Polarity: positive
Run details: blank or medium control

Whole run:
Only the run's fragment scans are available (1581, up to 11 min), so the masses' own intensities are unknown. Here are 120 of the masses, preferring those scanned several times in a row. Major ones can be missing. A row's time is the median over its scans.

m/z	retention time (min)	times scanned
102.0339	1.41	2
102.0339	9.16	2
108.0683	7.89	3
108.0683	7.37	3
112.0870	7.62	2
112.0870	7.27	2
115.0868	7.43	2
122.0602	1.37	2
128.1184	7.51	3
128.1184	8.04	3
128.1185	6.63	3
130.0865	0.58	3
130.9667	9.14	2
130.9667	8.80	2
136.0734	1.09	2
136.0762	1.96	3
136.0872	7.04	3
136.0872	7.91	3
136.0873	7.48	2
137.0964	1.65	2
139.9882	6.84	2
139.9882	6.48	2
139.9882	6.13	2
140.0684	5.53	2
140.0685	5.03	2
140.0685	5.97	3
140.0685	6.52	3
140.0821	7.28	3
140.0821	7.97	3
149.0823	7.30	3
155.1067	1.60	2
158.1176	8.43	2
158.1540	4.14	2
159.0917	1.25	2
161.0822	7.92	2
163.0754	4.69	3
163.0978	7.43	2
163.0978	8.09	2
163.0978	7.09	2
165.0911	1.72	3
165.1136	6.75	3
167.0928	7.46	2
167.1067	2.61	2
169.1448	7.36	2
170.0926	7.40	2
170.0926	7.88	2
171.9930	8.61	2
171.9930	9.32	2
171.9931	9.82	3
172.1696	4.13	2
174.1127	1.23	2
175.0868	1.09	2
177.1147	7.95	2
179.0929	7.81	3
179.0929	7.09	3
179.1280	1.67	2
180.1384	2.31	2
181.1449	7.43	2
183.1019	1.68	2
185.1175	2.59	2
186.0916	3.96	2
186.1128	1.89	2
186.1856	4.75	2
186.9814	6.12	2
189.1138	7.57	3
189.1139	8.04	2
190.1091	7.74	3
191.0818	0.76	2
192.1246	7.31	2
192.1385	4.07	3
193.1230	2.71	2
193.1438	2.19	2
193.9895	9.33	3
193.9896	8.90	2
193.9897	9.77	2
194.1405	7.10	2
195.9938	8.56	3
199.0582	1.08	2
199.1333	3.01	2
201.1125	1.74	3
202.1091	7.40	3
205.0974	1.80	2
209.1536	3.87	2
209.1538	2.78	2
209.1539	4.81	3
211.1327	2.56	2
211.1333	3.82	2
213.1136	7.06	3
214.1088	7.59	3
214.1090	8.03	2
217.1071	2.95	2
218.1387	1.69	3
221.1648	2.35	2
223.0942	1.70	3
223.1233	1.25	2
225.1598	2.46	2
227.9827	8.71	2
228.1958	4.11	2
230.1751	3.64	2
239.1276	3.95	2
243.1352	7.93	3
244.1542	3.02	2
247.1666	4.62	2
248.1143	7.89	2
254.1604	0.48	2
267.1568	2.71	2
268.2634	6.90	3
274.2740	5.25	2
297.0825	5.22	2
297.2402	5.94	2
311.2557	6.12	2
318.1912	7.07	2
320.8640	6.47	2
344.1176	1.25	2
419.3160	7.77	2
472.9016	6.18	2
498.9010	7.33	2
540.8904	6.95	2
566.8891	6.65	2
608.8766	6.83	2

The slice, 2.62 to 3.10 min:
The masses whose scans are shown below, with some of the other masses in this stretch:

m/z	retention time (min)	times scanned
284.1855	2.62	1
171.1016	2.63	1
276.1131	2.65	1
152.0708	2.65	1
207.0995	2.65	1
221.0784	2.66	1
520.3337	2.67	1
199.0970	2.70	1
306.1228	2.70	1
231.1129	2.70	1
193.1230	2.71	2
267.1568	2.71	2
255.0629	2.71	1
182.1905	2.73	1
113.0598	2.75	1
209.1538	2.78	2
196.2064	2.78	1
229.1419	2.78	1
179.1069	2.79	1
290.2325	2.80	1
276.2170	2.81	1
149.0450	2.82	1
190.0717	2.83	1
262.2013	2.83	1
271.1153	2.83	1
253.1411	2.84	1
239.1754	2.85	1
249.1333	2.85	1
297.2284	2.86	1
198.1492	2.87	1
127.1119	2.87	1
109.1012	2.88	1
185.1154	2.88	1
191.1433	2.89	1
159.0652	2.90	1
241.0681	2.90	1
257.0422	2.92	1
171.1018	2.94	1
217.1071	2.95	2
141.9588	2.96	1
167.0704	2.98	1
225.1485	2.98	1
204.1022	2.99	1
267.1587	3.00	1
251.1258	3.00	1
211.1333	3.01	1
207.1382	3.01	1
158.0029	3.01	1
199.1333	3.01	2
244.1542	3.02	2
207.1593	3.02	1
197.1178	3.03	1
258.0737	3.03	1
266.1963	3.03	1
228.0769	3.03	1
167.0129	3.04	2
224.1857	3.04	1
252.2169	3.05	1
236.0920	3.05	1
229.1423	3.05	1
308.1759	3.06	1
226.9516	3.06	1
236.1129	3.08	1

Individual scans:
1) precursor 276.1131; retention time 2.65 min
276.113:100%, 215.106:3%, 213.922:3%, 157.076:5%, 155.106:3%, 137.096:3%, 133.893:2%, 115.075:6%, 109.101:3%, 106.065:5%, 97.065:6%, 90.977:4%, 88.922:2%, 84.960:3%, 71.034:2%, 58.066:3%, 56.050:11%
Small ions: 157.076 C10H9N2+, 137.096 C9H13O+, 109.101 C8H13+, 106.065 C7H8N+, 97.065 C6H9O+, 58.066 C3H8N+, 56.050 C3H6N+.

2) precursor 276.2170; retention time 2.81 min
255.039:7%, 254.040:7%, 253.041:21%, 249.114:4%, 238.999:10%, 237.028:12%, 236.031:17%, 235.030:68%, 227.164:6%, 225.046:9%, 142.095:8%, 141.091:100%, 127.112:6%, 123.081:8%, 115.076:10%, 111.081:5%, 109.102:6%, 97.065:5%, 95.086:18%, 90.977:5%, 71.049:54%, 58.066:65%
Likely formula C14H29NO4 ([M+H]+, ion C14H30NO4+). Estimated probability 0.75.
Peak assignments:
58.066 C3H8N+
71.049 C4H7O+
95.086 C7H11+
97.065 C6H9O+
109.102 C8H13+
111.081 C7H11O+
115.076 C6H11O2+
123.081 C8H11O+
127.112 C8H15O+
141.091 C8H13O2+
227.164 C13H23O3+

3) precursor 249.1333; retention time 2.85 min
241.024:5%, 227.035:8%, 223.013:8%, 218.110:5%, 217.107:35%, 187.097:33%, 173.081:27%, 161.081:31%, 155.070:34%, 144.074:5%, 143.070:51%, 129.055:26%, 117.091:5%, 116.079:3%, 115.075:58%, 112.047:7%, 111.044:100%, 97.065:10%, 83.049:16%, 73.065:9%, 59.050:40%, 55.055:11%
Likely formula C11H20O6 ([M+H]+, ion C11H21O6+). Estimated probability 0.97.
Peak assignments:
55.055 C4H7+
59.050 C3H7O+
73.065 C4H9O+
83.049 C5H7O+
97.065 C6H9O+
111.044 C6H7O2+
115.075 C6H11O2+
117.091 C6H13O2+
129.055 C6H9O3+
143.070 C7H11O3+
155.070 C8H11O3+
161.081 C7H13O4+
173.081 C8H13O4+
187.097 C9H15O4+
217.107 C10H17O5+
Candidates for C11H20O6 [M+H]+, with the chance of each:
0.13 6-O-[2-(2-hydroxyethoxy)ethyl] 1-O-methyl hexanedioate, COC(=O)CCCCC(=O)OCCOCCO (in silico)
0.04 O=C(O)CCCCCC(=O)OCCOCCO (in silico)
0.83 something else

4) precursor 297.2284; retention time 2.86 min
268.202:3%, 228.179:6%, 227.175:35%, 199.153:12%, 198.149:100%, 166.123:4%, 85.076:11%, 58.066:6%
Ranked ion formulas (unconfirmed): C15H29N4O2+ 0.68. The first would be C15H28N4O2 as [M+H]+. If C15H29N4O2+: assigned product ions: 227.175 C12H23N2O2+, 198.149 C11H20NO2+, 85.076 C4H9N2+, 58.066 C3H8N+.

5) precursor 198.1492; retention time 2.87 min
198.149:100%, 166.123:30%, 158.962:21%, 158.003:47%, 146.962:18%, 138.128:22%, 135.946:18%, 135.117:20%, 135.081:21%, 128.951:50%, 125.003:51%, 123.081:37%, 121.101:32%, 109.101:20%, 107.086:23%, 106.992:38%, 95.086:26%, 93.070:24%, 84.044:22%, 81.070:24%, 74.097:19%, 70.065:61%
Best ion formula, uncertain: C11H20NO2+. Another ion of the same compound would help confirm this. Estimated probability 0.85.
Peak assignments:
70.065 C4H8N+
74.097 C4H12N+
81.070 C6H9+
84.044 C4H6NO+
93.070 C7H9+
95.086 C7H11+
107.086 C8H11+
109.101 C8H13+
121.101 C9H13+
123.081 C8H11O+
135.081 C9H11O+
135.117 C10H15+
138.128 C9H16N+
166.123 C10H16NO+
198.149 precursor

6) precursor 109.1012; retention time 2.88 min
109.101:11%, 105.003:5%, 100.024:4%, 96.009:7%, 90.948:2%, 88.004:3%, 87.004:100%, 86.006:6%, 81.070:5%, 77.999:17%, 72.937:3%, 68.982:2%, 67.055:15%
The ion is C8H13+. This scan alone may not settle the call. Some main peaks are unassigned, so the spectrum may be mixed.

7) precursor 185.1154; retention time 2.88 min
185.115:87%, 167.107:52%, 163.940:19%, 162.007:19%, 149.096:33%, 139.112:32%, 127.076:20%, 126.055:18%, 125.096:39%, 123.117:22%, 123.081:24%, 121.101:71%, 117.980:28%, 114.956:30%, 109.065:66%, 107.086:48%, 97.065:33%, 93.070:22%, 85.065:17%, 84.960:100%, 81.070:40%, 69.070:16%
Small ions: 127.076 C7H11O2+, 126.055 C6H8NO2+, 123.081 C8H11O+, 109.065 C7H9O+, 107.086 C8H11+, 97.065 C6H9O+, 93.070 C7H9+, 85.065 C5H9O+, 81.070 C6H9+.

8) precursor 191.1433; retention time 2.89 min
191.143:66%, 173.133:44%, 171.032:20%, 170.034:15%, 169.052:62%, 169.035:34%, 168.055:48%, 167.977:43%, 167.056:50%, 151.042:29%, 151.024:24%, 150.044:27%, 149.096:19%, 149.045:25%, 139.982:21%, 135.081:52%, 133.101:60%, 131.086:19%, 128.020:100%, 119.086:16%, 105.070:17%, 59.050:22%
Best ion formula, uncertain: C13H19O+. Some main peaks are unassigned, so the spectrum may be mixed.

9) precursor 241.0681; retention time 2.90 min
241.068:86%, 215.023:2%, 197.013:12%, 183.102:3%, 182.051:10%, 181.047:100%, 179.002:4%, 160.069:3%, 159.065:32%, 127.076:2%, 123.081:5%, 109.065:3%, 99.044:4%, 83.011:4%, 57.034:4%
Likely triacetin, CC(=O)OCC(COC(C)=O)OC(C)=O (C9H14O6, [M+Na]+). Estimated probability 0.86. Class: Glycerolipids.
Peak assignments:
123.081 C8H11O+
159.065 C7H11O4+
181.047 C7H10NaO4+
241.068 precursor
Candidates for C9H14O6 [M+Na]+, with the chance of each:
0.86 triacetin, CC(=O)OCC(COC(C)=O)OC(C)=O
0.14 something else

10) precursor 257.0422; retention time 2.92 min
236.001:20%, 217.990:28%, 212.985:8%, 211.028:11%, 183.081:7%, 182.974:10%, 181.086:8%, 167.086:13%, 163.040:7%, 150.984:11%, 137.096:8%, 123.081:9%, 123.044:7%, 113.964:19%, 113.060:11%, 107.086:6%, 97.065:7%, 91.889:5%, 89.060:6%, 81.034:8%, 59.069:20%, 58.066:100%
Appears at about the same time as scan 9, and the two masses fit one molecule, C9H14O6, as [M+Na]+ there and [M+K]+ here. So this ion is probably C9H14KO6+.

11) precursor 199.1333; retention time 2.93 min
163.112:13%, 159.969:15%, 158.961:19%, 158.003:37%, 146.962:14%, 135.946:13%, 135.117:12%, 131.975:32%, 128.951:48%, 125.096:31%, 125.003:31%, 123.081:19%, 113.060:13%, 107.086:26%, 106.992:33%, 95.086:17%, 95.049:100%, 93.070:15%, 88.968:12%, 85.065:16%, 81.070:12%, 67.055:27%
Best ion formula, uncertain: C11H19O3+. Estimated probability 0.52.
Peak assignments:
67.055 C5H7+
81.070 C6H9+
85.065 C5H9O+
93.070 C7H9+
95.049 C6H7O+
95.086 C7H11+
107.086 C8H11+
113.060 C6H9O2+
123.081 C8H11O+
125.096 C8H13O+
135.117 C10H15+
163.112 C11H15O+

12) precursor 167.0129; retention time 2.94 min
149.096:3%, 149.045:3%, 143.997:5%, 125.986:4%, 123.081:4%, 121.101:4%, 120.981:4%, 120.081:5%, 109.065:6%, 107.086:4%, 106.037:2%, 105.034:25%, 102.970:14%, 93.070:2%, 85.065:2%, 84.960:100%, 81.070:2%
Likely inorganic or metal-containing ion. This scan alone may not settle the call. Estimated probability 0.78.

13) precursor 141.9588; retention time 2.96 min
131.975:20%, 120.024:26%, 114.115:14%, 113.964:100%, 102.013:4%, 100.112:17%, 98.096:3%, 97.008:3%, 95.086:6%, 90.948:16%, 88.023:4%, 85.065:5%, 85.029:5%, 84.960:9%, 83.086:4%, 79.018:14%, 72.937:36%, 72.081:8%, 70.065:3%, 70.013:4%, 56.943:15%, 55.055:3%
Likely inorganic or metal-containing ion. Estimated probability 0.80.

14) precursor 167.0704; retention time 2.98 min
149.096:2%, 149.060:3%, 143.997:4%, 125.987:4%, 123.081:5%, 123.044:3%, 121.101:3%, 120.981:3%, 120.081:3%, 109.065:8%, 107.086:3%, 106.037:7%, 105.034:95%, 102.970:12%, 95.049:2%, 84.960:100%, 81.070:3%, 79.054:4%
The ion is C9H11O3+. Some main peaks are unassigned, so the spectrum may be mixed.

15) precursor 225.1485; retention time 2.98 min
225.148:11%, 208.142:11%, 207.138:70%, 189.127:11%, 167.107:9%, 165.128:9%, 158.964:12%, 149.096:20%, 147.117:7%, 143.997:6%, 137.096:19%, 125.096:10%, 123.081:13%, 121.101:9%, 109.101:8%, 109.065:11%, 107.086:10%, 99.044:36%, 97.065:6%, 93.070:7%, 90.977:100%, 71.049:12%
Likely formula C13H20O3 ([M+H]+, ion C13H21O3+). Estimated probability 0.93.
Peak assignments:
71.049 C4H7O+
93.070 C7H9+
97.065 C6H9O+
99.044 C5H7O2+
107.086 C8H11+
109.065 C7H9O+
109.101 C8H13+
121.101 C9H13+
123.081 C8H11O+
125.096 C8H13O+
137.096 C9H13O+
147.117 C11H15+
149.096 C10H13O+
165.128 C11H17O+
167.107 C10H15O2+
189.127 C13H17O+
207.138 C13H19O2+
225.148 precursor

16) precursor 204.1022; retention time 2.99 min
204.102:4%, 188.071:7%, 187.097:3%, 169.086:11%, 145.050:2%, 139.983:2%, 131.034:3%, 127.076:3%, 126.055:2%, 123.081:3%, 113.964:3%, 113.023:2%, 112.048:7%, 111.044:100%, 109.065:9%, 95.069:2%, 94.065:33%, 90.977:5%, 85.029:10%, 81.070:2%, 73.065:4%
Likely formula C12H13NO2 ([M+H]+, ion C12H14NO2+). Estimated probability 0.84.
Peak assignments:
85.029 C4H5O2+
94.065 C6H8N+
109.065 C7H9O+
111.044 C6H7O2+
188.071 C11H10NO2+
204.102 precursor
Candidates for C12H13NO2 [M+H]+, with the chance of each:
0.11 [5-(anilinomethyl)furan-2-yl]methanol, OCc1ccc(CNc2ccccc2)o1
0.89 something else

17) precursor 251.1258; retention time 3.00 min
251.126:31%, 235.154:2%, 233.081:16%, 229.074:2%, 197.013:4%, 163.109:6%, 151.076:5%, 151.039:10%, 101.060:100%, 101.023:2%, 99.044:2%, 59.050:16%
Small ions: 101.060 C5H9O2+, 59.050 C3H7O+.

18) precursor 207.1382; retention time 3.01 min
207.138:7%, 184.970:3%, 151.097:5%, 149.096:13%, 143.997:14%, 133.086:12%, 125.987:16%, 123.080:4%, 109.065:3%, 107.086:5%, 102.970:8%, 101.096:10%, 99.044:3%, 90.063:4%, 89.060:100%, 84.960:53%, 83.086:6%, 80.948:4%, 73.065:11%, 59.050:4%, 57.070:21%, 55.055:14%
Likely formula C13H18O2 ([M+H]+, ion C13H19O2+). Estimated probability 0.82.
Peak assignments:
55.055 C4H7+
57.070 C4H9+
59.050 C3H7O+
73.065 C4H9O+
83.086 C6H11+
101.096 C6H13O+
107.086 C8H11+
149.096 C10H13O+
207.138 precursor

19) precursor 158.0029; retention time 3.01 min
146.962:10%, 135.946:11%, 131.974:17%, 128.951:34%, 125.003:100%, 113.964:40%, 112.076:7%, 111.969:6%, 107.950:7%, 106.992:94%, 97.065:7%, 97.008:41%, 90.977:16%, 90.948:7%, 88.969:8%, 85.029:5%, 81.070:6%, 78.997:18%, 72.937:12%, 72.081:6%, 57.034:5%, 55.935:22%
Small ions: 85.029 C4H5O2+.

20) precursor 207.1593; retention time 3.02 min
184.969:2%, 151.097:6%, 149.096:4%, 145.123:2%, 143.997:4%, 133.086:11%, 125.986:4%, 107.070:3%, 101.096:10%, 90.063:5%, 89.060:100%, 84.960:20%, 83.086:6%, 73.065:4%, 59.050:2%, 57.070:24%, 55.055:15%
The ion is C10H23O4+. Estimated probability 1.00. Class: Organooxygen compounds.
Peak assignments:
55.055 C4H7+
57.070 C4H9+
83.086 C6H11+
89.060 C4H9O2+
101.096 C6H13O+
133.086 C6H13O3+
151.097 C6H15O4+

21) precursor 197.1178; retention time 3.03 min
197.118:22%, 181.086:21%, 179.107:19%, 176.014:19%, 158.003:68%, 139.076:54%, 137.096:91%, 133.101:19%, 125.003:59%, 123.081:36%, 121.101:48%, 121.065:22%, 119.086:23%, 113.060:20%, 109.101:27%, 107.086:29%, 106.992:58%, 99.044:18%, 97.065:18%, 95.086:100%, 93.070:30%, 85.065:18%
Precursor loses H2O to 179.107, C2H4O2 to 137.096, CH2O2 + H2O to 133.101. Small ions: 139.076 C8H11O2+, 137.096 C9H13O+, 133.101 C10H13+, 123.081 C8H11O+, 121.101 C9H13+, 121.065 C8H9O+, 119.086 C9H11+, 113.060 C6H9O2+, 109.101 C8H13+, 107.086 C8H11+, 99.044 C5H7O2+, 97.065 C6H9O+, 95.086 C7H11+, 93.070 C7H9+, 85.065 C5H9O+.

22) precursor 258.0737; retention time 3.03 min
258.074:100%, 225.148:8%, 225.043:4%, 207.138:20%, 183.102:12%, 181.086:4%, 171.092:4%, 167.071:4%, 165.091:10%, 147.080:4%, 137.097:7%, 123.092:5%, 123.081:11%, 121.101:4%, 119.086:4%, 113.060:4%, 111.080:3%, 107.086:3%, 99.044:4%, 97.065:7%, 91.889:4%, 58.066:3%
Best ion formula, uncertain: C12H13NNaO4+. Another ion of the same compound would help confirm this. Estimated probability 0.70.
Peak assignments:
58.066 C3H8N+
97.065 C6H9O+
99.044 C5H7O2+
107.086 C8H11+
111.080 C7H11O+
113.060 C6H9O2+
119.086 C9H11+
121.101 C9H13+
123.081 C8H11O+
137.097 C9H13O+
147.080 C10H11O+
165.091 C10H13O2+
167.071 C9H11O3+
181.086 C10H13O3+
258.074 precursor

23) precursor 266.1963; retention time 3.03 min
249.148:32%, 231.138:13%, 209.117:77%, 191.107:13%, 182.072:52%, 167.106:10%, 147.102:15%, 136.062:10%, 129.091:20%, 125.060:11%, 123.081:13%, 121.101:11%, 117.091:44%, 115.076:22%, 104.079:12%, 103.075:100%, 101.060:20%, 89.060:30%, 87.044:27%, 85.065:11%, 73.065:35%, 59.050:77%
Likely formula C12H24O5 ([M+NH4]+, ion C12H28NO5+). Estimated probability 0.96.
Peak assignments:
59.050 C3H7O+
73.065 C4H9O+
85.065 C5H9O+
87.044 C4H7O2+
89.060 C4H9O2+
101.060 C5H9O2+
103.075 C5H11O2+
115.076 C6H11O2+
117.091 C6H13O2+
121.101 C9H13+
123.081 C8H11O+
125.060 C7H9O2+
129.091 C7H13O2+
147.102 C7H15O3+
167.106 C10H15O2+

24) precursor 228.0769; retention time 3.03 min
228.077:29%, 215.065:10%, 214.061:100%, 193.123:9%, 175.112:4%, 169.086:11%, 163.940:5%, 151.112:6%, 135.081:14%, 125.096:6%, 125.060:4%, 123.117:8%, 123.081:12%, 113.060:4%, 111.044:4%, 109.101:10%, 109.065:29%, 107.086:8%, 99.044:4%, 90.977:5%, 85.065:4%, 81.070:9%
Small ions: 151.112 C10H15O+, 135.081 C9H11O+, 125.096 C8H13O+, 123.117 C9H15+, 123.081 C8H11O+, 109.101 C8H13+, 109.065 C7H9O+, 107.086 C8H11+, 81.070 C6H9+. Ranked ion formulas (unconfirmed): C12H10N3O2+ 0.18.

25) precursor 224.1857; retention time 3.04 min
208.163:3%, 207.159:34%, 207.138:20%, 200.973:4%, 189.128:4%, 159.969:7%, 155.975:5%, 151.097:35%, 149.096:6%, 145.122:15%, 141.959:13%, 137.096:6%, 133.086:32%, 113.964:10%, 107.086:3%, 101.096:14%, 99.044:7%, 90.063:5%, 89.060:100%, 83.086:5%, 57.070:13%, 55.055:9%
[M+NH4]+ of C10H22O4: Triethylene glycol monobutyl ether, CCCCOCCOCCOCCO. Estimated probability 0.96. Class: Organooxygen compounds.
Peak assignments:
55.055 C4H7+
57.070 C4H9+ (piece *CCCC)
83.086 C6H11+
89.060 C4H9O2+ (piece *CCOCCO)
99.044 C5H7O2+
101.096 C6H13O+ (piece *CCOCCCC)
145.122 C8H17O2+ (piece *CCOCCOCCCC)
151.097 C6H15O4+ (piece *OCCOCCOCCO)
207.159 C10H23O4+
Candidates for C10H22O4 [M+NH4]+, with the chance of each:
0.96 Triethylene glycol monobutyl ether, CCCCOCCOCCOCCO
0.04 something else

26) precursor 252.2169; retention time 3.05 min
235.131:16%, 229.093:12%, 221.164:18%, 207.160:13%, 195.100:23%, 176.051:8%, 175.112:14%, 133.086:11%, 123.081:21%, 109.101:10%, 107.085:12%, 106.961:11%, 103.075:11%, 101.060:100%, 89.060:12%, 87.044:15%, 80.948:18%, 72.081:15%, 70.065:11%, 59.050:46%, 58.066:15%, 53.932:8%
Precursor loses C2H7N to 207.160.

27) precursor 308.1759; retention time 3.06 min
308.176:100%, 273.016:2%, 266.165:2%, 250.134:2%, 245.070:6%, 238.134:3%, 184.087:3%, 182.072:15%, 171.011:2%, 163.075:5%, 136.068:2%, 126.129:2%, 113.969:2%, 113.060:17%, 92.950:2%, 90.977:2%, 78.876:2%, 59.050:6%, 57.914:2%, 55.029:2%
Best ion formula, uncertain: C19H22N3O+. This scan alone may not settle the call.

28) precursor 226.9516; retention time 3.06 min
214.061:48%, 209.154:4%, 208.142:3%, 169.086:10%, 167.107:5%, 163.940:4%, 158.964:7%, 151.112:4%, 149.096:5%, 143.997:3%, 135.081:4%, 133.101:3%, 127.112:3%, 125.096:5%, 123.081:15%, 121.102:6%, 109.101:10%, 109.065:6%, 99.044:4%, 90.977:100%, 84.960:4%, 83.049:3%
Likely salt cluster ion. This scan alone may not settle the call. Estimated probability 0.78.

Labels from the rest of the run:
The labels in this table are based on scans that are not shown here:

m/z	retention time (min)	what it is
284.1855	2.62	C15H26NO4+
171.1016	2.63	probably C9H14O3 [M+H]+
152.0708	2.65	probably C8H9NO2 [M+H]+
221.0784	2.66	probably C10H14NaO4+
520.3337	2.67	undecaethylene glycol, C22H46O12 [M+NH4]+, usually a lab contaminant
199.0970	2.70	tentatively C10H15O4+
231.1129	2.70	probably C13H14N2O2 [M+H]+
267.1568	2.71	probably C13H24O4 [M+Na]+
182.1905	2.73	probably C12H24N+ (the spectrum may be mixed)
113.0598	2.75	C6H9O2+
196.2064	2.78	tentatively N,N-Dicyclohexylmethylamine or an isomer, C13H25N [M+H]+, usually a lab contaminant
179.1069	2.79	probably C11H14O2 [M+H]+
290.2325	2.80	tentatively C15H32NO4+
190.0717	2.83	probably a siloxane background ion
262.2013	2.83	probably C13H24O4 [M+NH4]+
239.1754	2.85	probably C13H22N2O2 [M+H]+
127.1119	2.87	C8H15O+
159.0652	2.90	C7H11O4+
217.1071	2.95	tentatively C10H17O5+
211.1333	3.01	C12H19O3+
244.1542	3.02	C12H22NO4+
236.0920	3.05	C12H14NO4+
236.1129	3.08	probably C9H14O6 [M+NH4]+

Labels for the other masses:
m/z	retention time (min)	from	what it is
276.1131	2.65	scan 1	no label
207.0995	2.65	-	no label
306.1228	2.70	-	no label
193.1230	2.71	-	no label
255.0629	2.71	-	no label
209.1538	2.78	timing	probably [M+H-2H2O]+ of the molecule that gives 262.2013 (C13H24O4)
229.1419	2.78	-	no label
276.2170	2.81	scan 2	probably C14H29NO4 [M+H]+
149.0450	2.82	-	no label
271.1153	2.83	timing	probably [M+Na]+ of the molecule that gives 249.1333 (C11H20O6)
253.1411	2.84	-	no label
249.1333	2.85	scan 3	probably C11H20O6 [M+H]+
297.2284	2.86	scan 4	no label
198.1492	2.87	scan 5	tentatively C11H20NO2+
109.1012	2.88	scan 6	probably C8H13+ (the spectrum may be mixed)
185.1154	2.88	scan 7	no label
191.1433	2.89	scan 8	tentatively C13H19O+ (the spectrum may be mixed)
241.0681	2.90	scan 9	likely triacetin, C9H14O6 [M+Na]+
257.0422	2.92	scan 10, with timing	probably [M+K]+ of the molecule that gives 241.0681 (likely triacetin)
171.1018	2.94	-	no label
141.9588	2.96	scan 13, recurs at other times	probably an inorganic or metal-containing ion (perhaps background, or a peak's tail)
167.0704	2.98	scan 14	probably C9H11O3+ (the spectrum may be mixed)
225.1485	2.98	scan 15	probably C13H20O3 [M+H]+
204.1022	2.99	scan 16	probably C12H13NO2 [M+H]+
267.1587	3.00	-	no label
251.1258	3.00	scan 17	no label
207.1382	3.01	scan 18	probably C13H18O2 [M+H]+
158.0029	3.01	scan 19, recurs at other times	no label (perhaps background, or a peak's tail)
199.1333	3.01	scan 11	tentatively C11H19O3+
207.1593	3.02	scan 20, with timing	probably [M+H]+ of the molecule that gives 224.1857 (Triethylene glycol monobutyl ether), usually a lab contaminant
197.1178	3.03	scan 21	no label
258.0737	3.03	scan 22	tentatively C12H13NNaO4+
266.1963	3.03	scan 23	probably C12H24O5 [M+NH4]+
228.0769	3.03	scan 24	no label
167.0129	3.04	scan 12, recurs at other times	probably an inorganic or metal-containing ion (perhaps background, or a peak's tail)
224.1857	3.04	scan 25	Triethylene glycol monobutyl ether, C10H22O4 [M+NH4]+, usually a lab contaminant
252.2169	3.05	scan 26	no label
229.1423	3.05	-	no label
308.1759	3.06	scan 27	tentatively C19H22N3O+
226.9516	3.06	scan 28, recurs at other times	probably a salt cluster ion (perhaps background, or a peak's tail)

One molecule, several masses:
- At 2.83 min, 2 masses probably come from one molecule, C13H24O4: 262.2013 [M+NH4]+ and 209.1538 [M+H-2H2O]+.
- At 2.85 min, 2 masses probably come from one molecule, C11H20O6: 249.1333 [M+H]+ and 271.1153 [M+Na]+.
- At 2.90 min, 2 masses probably come from one molecule, likely triacetin (C9H14O6): 241.0681 [M+Na]+ and 257.0422 [M+K]+.
- At 3.04 min, 2 masses probably come from one molecule, Triethylene glycol monobutyl ether (C10H22O4), usually a lab contaminant: 224.1857 [M+NH4]+ and 207.1593 [M+H]+.